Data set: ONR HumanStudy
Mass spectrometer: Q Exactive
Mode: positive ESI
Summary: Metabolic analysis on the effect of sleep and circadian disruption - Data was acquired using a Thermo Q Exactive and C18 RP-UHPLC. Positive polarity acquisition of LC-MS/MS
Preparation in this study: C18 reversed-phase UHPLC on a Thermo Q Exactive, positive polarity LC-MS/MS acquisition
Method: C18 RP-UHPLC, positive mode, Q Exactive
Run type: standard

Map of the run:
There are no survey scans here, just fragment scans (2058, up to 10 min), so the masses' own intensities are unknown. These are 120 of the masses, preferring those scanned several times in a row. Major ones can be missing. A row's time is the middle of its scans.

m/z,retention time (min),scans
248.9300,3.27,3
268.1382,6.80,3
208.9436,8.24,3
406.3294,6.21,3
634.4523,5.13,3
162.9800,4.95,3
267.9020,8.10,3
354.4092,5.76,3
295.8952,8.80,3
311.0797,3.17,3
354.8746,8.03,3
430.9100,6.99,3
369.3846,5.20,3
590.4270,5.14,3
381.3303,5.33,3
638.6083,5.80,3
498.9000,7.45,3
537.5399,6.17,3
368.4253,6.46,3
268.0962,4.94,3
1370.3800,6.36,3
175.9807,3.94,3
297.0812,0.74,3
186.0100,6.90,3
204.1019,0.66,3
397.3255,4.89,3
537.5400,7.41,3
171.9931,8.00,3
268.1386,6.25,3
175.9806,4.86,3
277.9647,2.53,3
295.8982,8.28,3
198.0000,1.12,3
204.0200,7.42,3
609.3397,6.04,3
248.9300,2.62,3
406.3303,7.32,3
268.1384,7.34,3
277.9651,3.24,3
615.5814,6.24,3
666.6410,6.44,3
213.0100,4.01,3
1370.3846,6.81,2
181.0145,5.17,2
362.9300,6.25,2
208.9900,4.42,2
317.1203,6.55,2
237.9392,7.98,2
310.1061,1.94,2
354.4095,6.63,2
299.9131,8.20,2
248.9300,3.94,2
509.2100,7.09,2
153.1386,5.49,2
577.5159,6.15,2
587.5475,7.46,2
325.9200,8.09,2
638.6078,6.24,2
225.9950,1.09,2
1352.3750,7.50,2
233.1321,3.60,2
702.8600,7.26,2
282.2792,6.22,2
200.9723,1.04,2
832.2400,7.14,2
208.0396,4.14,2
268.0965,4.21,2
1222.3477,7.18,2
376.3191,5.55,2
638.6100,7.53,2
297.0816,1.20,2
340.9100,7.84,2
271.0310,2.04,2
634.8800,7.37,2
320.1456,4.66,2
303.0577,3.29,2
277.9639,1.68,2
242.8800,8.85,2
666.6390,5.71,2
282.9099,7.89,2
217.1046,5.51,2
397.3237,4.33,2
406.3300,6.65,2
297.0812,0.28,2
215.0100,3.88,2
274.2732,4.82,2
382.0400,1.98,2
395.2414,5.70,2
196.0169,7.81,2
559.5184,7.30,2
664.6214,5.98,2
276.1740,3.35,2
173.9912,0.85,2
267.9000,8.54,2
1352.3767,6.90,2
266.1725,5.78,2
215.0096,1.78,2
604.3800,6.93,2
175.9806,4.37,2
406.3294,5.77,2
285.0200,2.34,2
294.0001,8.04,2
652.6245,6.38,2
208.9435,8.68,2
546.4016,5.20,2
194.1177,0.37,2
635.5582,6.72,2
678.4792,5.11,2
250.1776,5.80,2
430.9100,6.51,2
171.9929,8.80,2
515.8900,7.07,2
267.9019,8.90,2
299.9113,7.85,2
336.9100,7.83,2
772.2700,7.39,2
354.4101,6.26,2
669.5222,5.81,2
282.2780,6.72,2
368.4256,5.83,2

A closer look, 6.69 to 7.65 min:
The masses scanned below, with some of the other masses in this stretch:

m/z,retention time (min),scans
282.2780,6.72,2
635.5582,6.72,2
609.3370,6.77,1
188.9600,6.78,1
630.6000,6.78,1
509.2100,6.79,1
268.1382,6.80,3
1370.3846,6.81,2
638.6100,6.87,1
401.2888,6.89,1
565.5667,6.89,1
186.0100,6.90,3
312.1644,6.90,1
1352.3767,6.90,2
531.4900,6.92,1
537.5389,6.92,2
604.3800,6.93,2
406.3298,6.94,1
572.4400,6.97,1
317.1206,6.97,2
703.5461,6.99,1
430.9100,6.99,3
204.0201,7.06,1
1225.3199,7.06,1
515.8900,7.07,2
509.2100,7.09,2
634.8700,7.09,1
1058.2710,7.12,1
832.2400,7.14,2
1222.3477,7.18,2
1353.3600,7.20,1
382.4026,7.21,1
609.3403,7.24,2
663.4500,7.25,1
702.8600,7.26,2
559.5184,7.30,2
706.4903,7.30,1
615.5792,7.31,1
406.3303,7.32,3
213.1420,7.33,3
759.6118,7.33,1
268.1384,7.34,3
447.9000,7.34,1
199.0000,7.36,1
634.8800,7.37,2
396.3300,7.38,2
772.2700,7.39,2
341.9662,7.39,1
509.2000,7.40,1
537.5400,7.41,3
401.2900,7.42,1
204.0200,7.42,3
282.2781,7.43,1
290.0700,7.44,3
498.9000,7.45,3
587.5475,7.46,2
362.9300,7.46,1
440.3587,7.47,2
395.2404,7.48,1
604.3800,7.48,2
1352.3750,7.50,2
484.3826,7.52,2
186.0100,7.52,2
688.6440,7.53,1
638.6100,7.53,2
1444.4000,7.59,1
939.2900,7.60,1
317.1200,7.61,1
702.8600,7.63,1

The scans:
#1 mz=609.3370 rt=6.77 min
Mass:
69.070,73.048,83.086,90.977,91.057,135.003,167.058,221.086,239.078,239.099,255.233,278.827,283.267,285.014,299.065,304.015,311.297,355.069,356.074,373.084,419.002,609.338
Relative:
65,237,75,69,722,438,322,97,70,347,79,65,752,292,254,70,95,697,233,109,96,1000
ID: Likely siloxane background ion. This scan alone may not settle the call. Confidence 0.93.

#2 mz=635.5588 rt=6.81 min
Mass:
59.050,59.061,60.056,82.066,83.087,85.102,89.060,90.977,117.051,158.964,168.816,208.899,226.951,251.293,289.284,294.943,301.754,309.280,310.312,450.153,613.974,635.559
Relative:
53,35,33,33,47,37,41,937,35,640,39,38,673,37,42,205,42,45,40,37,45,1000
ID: Likely inorganic or metal-containing ion. Confidence 0.80.

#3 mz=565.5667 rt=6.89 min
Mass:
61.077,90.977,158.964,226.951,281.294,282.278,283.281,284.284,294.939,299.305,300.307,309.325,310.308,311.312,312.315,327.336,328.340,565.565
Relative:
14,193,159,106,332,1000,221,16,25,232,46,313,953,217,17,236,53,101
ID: [M+H]+ of C36H72N2O2; probably N-[2-(hexadecanoylamino)ethyl]octadecanamide, CCCCCCCCCCCCCCCCCC(=O)NCCNC(=O)CCCCCCCCCCCCCCC or a near isomer. Confidence 0.73. Likely class: Fatty Acyls.
Assigned peaks: 281.294 C18H37N2+ | 282.278 C18H36NO+ | 299.305 C18H39N2O+ | 309.325 C20H41N2+ | 310.308 C20H40NO+ | 327.336 C20H43N2O+ | 565.565 C36H73N2O2+ precursor

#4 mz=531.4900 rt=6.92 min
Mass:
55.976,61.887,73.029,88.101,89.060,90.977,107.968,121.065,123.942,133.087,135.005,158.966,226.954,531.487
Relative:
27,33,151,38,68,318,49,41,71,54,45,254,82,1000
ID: No annotation.

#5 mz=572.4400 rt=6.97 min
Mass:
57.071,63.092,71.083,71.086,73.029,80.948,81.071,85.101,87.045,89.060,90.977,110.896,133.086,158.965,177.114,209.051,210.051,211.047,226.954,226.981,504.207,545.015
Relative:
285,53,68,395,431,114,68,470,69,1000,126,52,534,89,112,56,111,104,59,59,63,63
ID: Not annotated.

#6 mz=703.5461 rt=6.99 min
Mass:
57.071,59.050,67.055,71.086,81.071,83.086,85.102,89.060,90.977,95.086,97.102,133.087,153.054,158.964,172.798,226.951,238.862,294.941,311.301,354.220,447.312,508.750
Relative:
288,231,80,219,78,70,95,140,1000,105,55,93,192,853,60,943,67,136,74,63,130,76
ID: No confident match or formula.

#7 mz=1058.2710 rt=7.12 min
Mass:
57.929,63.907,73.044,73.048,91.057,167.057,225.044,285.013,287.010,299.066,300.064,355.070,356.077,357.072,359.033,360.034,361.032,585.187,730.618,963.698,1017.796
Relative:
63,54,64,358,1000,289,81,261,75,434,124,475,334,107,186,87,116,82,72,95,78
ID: Likely siloxane background ion. Confidence 0.95.

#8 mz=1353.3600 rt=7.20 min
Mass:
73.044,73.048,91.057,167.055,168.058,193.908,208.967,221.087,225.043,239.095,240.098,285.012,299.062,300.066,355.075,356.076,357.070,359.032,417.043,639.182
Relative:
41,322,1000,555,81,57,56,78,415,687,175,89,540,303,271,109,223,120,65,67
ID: Likely siloxane background ion. Confidence 0.95.

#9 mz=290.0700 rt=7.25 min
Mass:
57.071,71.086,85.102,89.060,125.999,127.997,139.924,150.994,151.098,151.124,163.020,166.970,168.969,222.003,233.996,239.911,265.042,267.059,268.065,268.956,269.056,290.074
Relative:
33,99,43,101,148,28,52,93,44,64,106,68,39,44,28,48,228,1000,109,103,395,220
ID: Unassigned.

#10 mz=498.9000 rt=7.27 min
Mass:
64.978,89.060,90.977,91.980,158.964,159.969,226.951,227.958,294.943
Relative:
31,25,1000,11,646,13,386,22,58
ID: Likely salt cluster ion. Confidence 0.96.

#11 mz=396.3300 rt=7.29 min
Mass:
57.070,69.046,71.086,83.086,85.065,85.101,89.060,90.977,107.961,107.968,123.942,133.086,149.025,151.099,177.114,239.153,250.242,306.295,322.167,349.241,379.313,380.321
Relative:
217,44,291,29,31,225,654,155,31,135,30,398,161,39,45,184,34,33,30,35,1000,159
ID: Likely formula C20H42O6 ([M+NH4]+, ion C20H46NO6+).

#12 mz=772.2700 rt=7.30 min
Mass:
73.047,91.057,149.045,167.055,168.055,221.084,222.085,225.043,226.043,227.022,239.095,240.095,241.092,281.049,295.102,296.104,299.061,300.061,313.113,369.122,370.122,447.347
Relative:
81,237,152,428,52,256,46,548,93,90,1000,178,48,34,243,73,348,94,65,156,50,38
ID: Likely siloxane background ion. Confidence 0.95.

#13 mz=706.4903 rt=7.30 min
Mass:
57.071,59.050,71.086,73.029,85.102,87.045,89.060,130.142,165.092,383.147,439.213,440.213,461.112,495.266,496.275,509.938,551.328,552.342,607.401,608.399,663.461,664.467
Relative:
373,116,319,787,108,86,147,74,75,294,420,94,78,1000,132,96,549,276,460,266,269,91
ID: Unassigned.

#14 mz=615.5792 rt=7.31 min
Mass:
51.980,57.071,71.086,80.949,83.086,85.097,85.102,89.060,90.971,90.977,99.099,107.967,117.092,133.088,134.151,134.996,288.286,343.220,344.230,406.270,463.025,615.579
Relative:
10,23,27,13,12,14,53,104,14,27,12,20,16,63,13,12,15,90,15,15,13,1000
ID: Ion formula C38H76N2NaO2+; adduct and structure open. Another ion of the same compound would help confirm this.

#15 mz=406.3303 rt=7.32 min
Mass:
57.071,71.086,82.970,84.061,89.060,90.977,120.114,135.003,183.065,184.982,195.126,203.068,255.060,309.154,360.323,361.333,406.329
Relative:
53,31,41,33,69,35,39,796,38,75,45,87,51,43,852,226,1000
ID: No annotation.

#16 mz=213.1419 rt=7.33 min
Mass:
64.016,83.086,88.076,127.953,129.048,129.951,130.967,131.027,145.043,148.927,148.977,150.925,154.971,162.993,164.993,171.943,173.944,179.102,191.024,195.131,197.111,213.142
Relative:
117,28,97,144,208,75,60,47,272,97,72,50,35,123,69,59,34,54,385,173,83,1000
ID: Losses from the precursor: H2O to 195.131.

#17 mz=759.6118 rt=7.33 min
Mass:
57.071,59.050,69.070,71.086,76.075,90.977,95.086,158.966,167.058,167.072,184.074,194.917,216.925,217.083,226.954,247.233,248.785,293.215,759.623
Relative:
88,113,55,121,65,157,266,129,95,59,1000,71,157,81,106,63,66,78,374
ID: Not annotated.

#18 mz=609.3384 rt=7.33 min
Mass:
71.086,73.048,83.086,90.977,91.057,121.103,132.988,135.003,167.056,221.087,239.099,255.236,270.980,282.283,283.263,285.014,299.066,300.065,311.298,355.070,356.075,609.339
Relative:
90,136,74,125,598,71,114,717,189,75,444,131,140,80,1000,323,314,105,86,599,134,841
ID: Ion formula C34H50NaO8+; adduct and structure open. Another ion of the same compound would help confirm this. Some main peaks are unassigned, so the spectrum may be mixed.

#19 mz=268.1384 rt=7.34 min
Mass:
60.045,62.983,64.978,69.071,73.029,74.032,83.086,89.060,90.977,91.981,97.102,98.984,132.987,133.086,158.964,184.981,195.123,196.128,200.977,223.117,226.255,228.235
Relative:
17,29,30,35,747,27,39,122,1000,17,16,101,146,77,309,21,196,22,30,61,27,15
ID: Unassigned.

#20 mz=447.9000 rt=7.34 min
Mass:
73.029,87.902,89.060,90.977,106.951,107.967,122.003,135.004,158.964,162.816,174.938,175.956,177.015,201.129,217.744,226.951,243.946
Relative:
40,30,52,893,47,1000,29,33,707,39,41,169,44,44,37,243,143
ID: Likely inorganic or metal-containing ion. Confidence 0.80.

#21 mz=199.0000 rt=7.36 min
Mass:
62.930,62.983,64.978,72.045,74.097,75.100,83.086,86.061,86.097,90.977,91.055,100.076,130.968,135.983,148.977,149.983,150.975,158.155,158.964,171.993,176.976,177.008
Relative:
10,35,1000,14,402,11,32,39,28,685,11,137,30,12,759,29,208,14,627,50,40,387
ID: Likely inorganic or metal-containing ion. Confidence 0.80.

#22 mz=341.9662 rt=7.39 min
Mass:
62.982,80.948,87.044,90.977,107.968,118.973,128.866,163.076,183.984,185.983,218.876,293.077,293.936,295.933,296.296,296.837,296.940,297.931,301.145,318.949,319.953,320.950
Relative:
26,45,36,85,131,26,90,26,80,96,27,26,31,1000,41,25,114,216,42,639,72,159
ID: Likely inorganic or metal-containing ion. Confidence 0.80.

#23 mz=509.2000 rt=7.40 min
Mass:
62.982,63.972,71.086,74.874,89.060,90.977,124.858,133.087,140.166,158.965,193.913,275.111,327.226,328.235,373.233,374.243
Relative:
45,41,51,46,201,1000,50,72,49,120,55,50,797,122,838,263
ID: Best ion formula, uncertain: C25H33O11+. This spectrum alone may not be enough to confirm it. Some main peaks are unassigned, so the spectrum may be mixed.

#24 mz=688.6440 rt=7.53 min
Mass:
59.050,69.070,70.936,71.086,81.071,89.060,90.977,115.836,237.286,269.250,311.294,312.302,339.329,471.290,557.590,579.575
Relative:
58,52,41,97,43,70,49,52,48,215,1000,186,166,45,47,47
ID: Ranked ion formulas (unconfirmed): C41H86NO6+, score 0.45.

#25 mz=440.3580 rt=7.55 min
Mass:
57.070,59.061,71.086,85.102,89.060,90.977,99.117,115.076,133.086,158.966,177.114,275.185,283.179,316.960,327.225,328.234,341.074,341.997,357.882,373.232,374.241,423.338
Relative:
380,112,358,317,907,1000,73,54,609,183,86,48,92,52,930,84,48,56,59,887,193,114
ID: Likely formula C22H46O7 ([M+NH4]+, ion C22H50NO7+).

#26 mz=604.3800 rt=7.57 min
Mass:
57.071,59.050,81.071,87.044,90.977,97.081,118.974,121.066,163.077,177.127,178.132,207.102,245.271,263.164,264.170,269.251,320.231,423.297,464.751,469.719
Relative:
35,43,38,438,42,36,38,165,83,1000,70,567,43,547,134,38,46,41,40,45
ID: [M+NH4]+ of C34H50O8; best candidate, uncertain: Cc1cc(CCC(=O)OCCOCCOCCOC(=O)CCc2cc(C)c(O)c(C(C)(C)C)c2)cc(C(C)(C)C)c1O. Confidence 0.65. Likely class: Benzene and substituted derivatives.
Ranked candidates for C34H50O8 [M+NH4]+: Cc1cc(CCC(=O)OCCOCCOCCOC(=O)CCc2cc(C)c(O)c(C(C)(C)C)c2)cc(C(C)(C)C)c1O: 65% | something else: 35%
Assigned peaks: 59.050 C3H7O+ | 87.044 C4H7O2+ | 177.127 C12H17O+ | 207.102 C12H15O3+ | 263.164 C16H23O3+ | 423.297 C21H43O8+

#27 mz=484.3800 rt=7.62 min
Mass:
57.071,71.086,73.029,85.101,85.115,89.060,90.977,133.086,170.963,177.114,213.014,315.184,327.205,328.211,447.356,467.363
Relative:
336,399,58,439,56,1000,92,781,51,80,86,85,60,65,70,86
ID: Tentatively CCCCCCCCCCOCCOCCOCCOCCOCCOCCOCCO or a related isomer (C24H50O8, [M+NH4]+). Confidence 0.53. Likely class: Organooxygen compounds.
Ranked candidates for C24H50O8 [M+NH4]+: CCCCCCCCCCOCCOCCOCCOCCOCCOCCOCCO: 47% | something else: 53%
Assigned peaks: 57.071 C4H9+ | 71.086 C5H11+ | 73.029 C3H5O2+ | 85.101 C6H13+ | 89.060 C4H9O2+ | 133.086 C6H13O3+

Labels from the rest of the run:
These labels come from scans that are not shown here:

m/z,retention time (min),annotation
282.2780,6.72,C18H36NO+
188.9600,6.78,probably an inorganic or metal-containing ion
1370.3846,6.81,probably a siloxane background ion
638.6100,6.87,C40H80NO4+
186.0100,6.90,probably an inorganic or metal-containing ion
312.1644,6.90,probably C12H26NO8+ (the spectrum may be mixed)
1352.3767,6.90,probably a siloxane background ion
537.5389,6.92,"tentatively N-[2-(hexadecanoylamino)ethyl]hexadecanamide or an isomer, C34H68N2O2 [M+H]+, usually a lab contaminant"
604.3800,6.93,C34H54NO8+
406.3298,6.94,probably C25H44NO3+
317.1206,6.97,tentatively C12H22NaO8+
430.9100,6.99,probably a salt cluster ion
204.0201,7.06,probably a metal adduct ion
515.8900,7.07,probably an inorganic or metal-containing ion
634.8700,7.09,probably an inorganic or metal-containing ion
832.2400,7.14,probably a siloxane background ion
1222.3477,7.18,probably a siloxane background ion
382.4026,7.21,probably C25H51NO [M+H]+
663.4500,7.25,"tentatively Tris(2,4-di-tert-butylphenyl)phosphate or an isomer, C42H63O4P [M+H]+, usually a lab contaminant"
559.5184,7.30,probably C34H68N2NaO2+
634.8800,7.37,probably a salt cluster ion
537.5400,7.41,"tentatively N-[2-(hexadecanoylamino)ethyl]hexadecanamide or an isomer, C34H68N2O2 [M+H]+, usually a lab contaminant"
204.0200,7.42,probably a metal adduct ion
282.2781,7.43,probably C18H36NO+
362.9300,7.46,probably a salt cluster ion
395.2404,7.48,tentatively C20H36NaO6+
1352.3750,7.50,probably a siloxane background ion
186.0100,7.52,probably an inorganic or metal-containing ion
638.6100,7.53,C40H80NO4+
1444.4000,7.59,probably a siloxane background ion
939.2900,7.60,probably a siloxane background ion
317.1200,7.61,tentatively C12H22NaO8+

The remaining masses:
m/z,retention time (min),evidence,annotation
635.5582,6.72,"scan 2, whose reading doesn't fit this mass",unknown
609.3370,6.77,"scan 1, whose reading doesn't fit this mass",unknown
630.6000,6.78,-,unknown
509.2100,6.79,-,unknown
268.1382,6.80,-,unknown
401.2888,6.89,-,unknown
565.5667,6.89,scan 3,"likely N-[2-(hexadecanoylamino)ethyl]octadecanamide or an isomer, C36H72N2O2 [M+H]+, usually a lab contaminant"
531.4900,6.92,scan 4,unknown
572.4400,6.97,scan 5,unknown
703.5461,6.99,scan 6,unknown
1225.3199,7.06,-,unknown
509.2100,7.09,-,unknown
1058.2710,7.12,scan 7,probably a siloxane background ion
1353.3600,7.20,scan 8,probably a siloxane background ion
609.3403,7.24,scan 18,probably C34H50NaO8+ (the spectrum may be mixed)
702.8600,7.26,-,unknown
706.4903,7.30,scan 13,unknown
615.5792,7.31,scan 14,probably C38H76N2NaO2+
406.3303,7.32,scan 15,unknown
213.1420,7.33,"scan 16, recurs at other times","unknown (perhaps background, or a peak's tail)"
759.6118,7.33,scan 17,unknown
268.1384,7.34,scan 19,unknown
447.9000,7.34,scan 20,probably an inorganic or metal-containing ion
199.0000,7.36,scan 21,probably an inorganic or metal-containing ion
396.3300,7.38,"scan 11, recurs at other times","probably C20H42O6 [M+NH4]+ (perhaps background, or a peak's tail)"
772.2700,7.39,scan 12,probably a siloxane background ion
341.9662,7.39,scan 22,probably an inorganic or metal-containing ion
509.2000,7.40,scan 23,tentatively C25H33O11+ (the spectrum may be mixed)
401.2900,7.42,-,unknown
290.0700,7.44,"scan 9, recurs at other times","unknown (perhaps background, or a peak's tail)"
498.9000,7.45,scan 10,probably a salt cluster ion
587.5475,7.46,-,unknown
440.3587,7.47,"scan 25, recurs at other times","probably C22H46O7 [M+NH4]+ (perhaps background, or a peak's tail)"
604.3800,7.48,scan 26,"tentatively Cc1cc(CCC(=O)OCCOCCOCCOC(=O)CCc2cc(C)c(O)c(C(C)(C)C)c2)cc(C(C)(C)C)c1O, C34H50O8 [M+NH4]+, usually a lab contaminant"
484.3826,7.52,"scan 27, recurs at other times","tentatively CCCCCCCCCCOCCOCCOCCOCCOCCOCCOCCO or an isomer, C24H50O8 [M+NH4]+, usually a lab contaminant (perhaps background, or a peak's tail)"
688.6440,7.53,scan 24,unknown
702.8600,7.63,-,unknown